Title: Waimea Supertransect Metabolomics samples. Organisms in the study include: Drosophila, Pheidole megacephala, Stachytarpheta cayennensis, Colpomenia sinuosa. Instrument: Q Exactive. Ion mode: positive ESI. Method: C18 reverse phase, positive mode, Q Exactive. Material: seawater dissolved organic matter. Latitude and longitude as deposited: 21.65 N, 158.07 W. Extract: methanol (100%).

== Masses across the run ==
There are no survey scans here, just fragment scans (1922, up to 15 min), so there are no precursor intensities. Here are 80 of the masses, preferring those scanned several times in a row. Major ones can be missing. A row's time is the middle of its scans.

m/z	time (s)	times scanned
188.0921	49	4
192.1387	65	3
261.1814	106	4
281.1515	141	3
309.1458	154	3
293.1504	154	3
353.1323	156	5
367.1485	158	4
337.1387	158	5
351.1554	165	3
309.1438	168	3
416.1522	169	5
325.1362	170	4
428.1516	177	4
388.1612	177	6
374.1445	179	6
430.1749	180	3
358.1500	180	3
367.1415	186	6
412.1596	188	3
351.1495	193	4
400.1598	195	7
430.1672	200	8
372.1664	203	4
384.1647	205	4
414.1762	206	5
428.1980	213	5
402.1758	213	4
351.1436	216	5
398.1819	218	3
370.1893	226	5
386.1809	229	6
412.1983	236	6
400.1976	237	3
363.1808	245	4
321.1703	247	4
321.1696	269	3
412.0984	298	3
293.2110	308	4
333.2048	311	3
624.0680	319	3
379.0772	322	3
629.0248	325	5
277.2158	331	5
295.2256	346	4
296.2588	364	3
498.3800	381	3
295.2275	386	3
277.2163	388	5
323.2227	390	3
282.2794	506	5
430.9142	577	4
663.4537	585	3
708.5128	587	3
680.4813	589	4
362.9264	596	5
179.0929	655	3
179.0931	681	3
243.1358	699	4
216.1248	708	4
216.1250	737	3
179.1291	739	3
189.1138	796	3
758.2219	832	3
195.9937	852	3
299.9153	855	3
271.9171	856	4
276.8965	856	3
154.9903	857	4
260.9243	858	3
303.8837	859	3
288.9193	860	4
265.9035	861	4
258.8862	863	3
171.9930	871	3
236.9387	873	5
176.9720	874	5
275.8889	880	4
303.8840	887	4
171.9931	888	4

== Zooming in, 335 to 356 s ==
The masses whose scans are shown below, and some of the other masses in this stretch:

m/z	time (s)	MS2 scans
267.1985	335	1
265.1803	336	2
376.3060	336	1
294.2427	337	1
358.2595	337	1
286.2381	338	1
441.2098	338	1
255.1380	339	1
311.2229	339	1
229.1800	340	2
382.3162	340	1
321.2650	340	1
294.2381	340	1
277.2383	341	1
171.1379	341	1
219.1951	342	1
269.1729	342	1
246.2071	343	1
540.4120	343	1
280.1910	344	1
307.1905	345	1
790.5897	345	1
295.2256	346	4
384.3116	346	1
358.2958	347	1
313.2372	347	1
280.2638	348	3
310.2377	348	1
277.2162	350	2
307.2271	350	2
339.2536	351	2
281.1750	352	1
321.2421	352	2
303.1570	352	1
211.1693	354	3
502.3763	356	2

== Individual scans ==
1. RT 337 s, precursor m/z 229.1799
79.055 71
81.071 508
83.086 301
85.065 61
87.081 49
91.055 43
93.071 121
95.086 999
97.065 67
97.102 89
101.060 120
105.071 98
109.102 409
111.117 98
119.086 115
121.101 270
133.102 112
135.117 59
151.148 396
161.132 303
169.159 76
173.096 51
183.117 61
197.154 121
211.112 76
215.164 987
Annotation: Assigned ions: 215.164 C12H23O3+, 109.102 C8H13+, 95.086 C7H11+, 81.071 C6H9+. Ion C13H25O3+, likely [M+H]+ of C13H24O3; structure open. Class: Fatty Acyls.

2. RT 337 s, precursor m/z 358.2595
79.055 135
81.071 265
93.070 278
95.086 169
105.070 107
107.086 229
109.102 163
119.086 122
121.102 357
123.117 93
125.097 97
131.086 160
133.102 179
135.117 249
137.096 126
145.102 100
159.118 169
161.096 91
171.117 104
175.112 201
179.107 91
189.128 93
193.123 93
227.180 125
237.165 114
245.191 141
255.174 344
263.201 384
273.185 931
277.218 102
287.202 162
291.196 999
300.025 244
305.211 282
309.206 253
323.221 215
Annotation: Ion C19H36NO5+, likely [M+NH4]+ of C19H32O5; structure open. Class: Fatty Acyls.

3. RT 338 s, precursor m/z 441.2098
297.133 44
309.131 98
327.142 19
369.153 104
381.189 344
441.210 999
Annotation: Ion C20H34NaO9+, likely [M+Na]+ of C20H34O9; structure open. Class: Carboxylic acids and derivatives.

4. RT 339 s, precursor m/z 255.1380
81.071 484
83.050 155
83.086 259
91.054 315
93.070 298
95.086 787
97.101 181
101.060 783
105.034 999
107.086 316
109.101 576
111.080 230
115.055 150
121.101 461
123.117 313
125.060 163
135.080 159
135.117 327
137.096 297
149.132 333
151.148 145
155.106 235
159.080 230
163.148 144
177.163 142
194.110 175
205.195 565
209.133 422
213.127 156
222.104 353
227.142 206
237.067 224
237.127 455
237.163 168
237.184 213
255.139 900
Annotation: Fragments: 121.101 C9H13+, 109.101 C8H13+, 105.034 C7H5O+, 101.060 C5H9O2+, 95.086 C7H11+, 81.071 C6H9+. Composition C17H19O2+; not identified further.

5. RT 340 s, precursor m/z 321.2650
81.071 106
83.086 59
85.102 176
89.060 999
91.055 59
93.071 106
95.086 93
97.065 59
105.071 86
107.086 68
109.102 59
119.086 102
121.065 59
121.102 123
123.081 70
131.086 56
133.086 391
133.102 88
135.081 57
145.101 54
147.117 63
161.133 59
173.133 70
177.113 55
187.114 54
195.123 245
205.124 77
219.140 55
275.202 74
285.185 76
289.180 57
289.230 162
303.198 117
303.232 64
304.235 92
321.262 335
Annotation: Fragment formulas: 195.123 C8H19O5+, 121.102 C9H13+, 93.071 C7H9+, 85.102 C6H13+. Ion C17H37O5+, likely [M+H]+ of C17H36O5; structure open. Class: Organooxygen compounds.
Structure candidates for C17H36O5 [M+H]+, most likely first: 2-[2-[2-(2-nonoxyethoxy)ethoxy]ethoxy]ethanol, CCCCCCCCCOCCOCCOCCOCCO, p=17%; not listed, p=83%

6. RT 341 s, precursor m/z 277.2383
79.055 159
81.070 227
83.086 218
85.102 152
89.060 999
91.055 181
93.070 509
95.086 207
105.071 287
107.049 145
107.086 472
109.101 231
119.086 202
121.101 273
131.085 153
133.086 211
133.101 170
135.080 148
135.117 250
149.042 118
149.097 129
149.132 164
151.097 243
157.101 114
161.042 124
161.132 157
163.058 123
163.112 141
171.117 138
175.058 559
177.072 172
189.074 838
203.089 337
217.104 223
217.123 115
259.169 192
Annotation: Fragments: 121.101 C9H13+, 107.086 C8H11+, 105.071 C8H9+, 93.070 C7H9+. Ion C15H33O4+, likely [M+H]+ of C15H32O4; structure open.
Structure candidates for C15H32O4 [M+H]+, most likely first: 2-[2-(2-nonoxyethoxy)ethoxy]ethanol, CCCCCCCCCOCCOCCOCCO, p=16%; not listed, p=84%

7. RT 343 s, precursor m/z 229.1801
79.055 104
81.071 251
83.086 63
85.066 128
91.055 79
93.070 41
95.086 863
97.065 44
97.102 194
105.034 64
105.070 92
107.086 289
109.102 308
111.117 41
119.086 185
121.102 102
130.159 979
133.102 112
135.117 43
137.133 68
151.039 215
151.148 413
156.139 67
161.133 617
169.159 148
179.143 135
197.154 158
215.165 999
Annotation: Assigned ions: 215.165 C12H23O3+, 95.086 C7H11+. Ion C13H25O3+, likely [M+H]+ of C13H24O3; structure open. Class: Fatty Acyls.

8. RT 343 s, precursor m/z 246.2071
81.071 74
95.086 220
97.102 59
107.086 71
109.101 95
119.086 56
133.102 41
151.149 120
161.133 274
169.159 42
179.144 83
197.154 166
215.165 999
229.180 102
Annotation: Appears at about the same time as scan 1, and together they fit one molecule, C13H24O3, as [M+H]+ there and [M+NH4]+ here. So this ion is probably C13H28NO3+.
Structure candidates for C13H24O3 [M+NH4]+, most likely first: methyl 11-oxododecanoate, COC(=O)CCCCCCCCCC(C)=O, p=12%; not listed, p=88%

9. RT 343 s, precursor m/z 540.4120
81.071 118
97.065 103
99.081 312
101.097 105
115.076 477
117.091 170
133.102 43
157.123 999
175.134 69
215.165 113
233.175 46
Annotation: Fragments: 157.123 C9H17O2+, 115.076 C6H11O2+. Ion C27H58NO9+, likely [M+NH4]+ of C27H54O9; structure open. Class: Organooxygen compounds.
Structure candidates for C27H54O9 [M+NH4]+, most likely first: C=CCOCC(C)OCC(C)OCC(C)OCC(C)OCC(C)OCC(C)OCC(C)OCC(C)O (in silico), p=20%; not listed, p=80%

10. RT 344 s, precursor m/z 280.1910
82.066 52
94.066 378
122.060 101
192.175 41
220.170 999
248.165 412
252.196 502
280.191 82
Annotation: Fragment formulas: 252.196 C15H26NO2+, 248.165 C15H22NO2+, 220.170 C14H22NO+, 122.060 C7H8NO+, 94.066 C6H8N+, 82.066 C5H8N+. Ion C16H26NO3+, likely [M+H]+ of C16H25NO3; structure open.

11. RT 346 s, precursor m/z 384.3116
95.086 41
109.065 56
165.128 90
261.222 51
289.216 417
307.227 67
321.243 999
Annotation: Ion C22H42NO4+, likely [M+NH4]+ of C22H38O4; structure open.

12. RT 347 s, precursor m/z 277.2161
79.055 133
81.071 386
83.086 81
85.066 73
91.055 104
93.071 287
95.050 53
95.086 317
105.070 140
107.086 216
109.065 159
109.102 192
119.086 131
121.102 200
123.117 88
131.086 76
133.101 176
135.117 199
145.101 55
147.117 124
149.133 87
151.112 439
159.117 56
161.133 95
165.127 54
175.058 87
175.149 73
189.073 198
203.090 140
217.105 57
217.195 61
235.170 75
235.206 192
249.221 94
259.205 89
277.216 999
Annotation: Assigned ions: 151.112 C10H15O+, 95.086 C7H11+, 93.071 C7H9+, 81.071 C6H9+. Composition C18H29O2+; not identified further.

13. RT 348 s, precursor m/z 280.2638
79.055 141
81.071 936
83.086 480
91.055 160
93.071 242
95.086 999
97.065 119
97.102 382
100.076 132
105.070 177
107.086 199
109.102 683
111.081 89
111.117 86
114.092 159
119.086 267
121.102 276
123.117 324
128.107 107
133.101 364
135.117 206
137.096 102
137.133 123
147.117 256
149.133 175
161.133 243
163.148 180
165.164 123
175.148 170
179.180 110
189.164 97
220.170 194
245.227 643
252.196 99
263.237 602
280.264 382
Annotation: Fragments: 245.227 C18H29+, 109.102 C8H13+, 95.086 C7H11+, 81.071 C6H9+. Composition C18H34NO+; not identified further. Class: Fatty Acyls.

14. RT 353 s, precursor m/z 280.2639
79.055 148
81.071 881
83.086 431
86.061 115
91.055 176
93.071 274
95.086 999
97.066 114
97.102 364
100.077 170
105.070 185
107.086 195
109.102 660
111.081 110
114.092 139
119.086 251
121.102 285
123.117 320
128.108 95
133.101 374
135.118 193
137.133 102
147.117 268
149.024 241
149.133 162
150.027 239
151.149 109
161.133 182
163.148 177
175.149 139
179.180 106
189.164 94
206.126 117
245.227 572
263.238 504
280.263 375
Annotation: Assigned product ions: 263.238 C18H31O+, 245.227 C18H29+, 109.102 C8H13+, 95.086 C7H11+, 83.086 C6H11+, 81.071 C6H9+. Composition C18H34NO+; not identified further.

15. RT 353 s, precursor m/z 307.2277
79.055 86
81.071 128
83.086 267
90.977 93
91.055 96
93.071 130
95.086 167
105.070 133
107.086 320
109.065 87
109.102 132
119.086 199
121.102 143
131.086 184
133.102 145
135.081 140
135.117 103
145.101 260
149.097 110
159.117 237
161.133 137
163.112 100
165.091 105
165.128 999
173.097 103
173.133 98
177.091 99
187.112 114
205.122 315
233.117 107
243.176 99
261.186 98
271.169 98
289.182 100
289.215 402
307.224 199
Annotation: Peaks explained: 205.122 C13H17O2+, 165.128 C11H17O+, 107.086 C8H11+, 83.086 C6H11+. Composition C19H31O3+; not identified further.
Structure candidates for C19H30O3 [M+H]+, most likely first: 9-(3-methyl-5-pentylfuran-2-yl)non-8-enoic acid, CCCCCc1cc(C)c(C=CCCCCCCC(=O)O)o1, p=17%; not listed, p=83%

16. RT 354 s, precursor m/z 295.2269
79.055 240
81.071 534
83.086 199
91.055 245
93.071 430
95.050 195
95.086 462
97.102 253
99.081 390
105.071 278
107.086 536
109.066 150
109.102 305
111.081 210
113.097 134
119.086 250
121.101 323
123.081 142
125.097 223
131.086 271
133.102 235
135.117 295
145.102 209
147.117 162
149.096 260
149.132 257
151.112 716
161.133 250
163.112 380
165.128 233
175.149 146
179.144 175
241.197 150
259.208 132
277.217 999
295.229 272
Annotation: Peaks explained: 277.217 C18H29O2+, 151.112 C10H15O+, 107.086 C8H11+, 81.071 C6H9+. Composition C18H31O3+; not identified further. Class: Fatty Acyls.

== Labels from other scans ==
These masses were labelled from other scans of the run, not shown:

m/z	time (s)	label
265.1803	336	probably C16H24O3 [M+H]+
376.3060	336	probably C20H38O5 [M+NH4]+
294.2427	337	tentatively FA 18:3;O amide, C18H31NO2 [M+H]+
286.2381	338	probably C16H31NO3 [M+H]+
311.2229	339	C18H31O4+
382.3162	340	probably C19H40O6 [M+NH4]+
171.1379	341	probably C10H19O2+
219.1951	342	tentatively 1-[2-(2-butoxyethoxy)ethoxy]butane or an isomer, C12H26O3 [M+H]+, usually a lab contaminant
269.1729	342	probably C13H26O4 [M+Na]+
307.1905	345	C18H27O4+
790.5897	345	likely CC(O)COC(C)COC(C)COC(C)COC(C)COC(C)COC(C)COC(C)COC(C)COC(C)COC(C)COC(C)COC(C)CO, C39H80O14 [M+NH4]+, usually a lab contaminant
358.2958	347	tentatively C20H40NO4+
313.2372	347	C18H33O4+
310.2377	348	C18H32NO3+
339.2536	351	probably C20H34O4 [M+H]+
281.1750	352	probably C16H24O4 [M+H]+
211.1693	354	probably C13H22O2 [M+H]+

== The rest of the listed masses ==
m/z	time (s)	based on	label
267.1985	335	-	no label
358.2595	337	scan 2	probably C19H32O5 [M+NH4]+
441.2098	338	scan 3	probably C20H34O9 [M+Na]+
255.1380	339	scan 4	C17H19O2+
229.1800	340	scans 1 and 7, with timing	probably [M+H]+ of the molecule that gives 246.2071 (C13H24O3)
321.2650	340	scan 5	probably C17H36O5 [M+H]+
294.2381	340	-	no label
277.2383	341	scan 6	probably C15H32O4 [M+H]+
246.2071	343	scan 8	probably C13H24O3 [M+NH4]+
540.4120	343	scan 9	probably C27H54O9 [M+NH4]+
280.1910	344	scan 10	probably C16H25NO3 [M+H]+
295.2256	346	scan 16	C18H31O3+
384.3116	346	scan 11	probably C22H38O4 [M+NH4]+
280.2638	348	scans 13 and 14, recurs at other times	C18H34NO+ (perhaps background, or a peak's tail)
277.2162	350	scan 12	C18H29O2+
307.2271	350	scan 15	C19H31O3+
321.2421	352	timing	probably [M+H-H2O]+ of the molecule that gives 339.2536 (C20H34O4)
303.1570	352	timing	probably [M+Na]+ of the molecule that gives 281.1750 (C16H24O4)
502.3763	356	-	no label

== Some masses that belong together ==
- At 343 s, 2 masses probably come from one molecule, C13H24O3: 246.2071 [M+NH4]+ and 229.1800 [M+H]+.
- At 351 s, 2 masses probably come from one molecule, C20H34O4: 339.2536 [M+H]+ and 321.2421 [M+H-H2O]+.
- At 352 s, 2 masses probably come from one molecule, C16H24O4: 281.1750 [M+H]+ and 303.1570 [M+Na]+.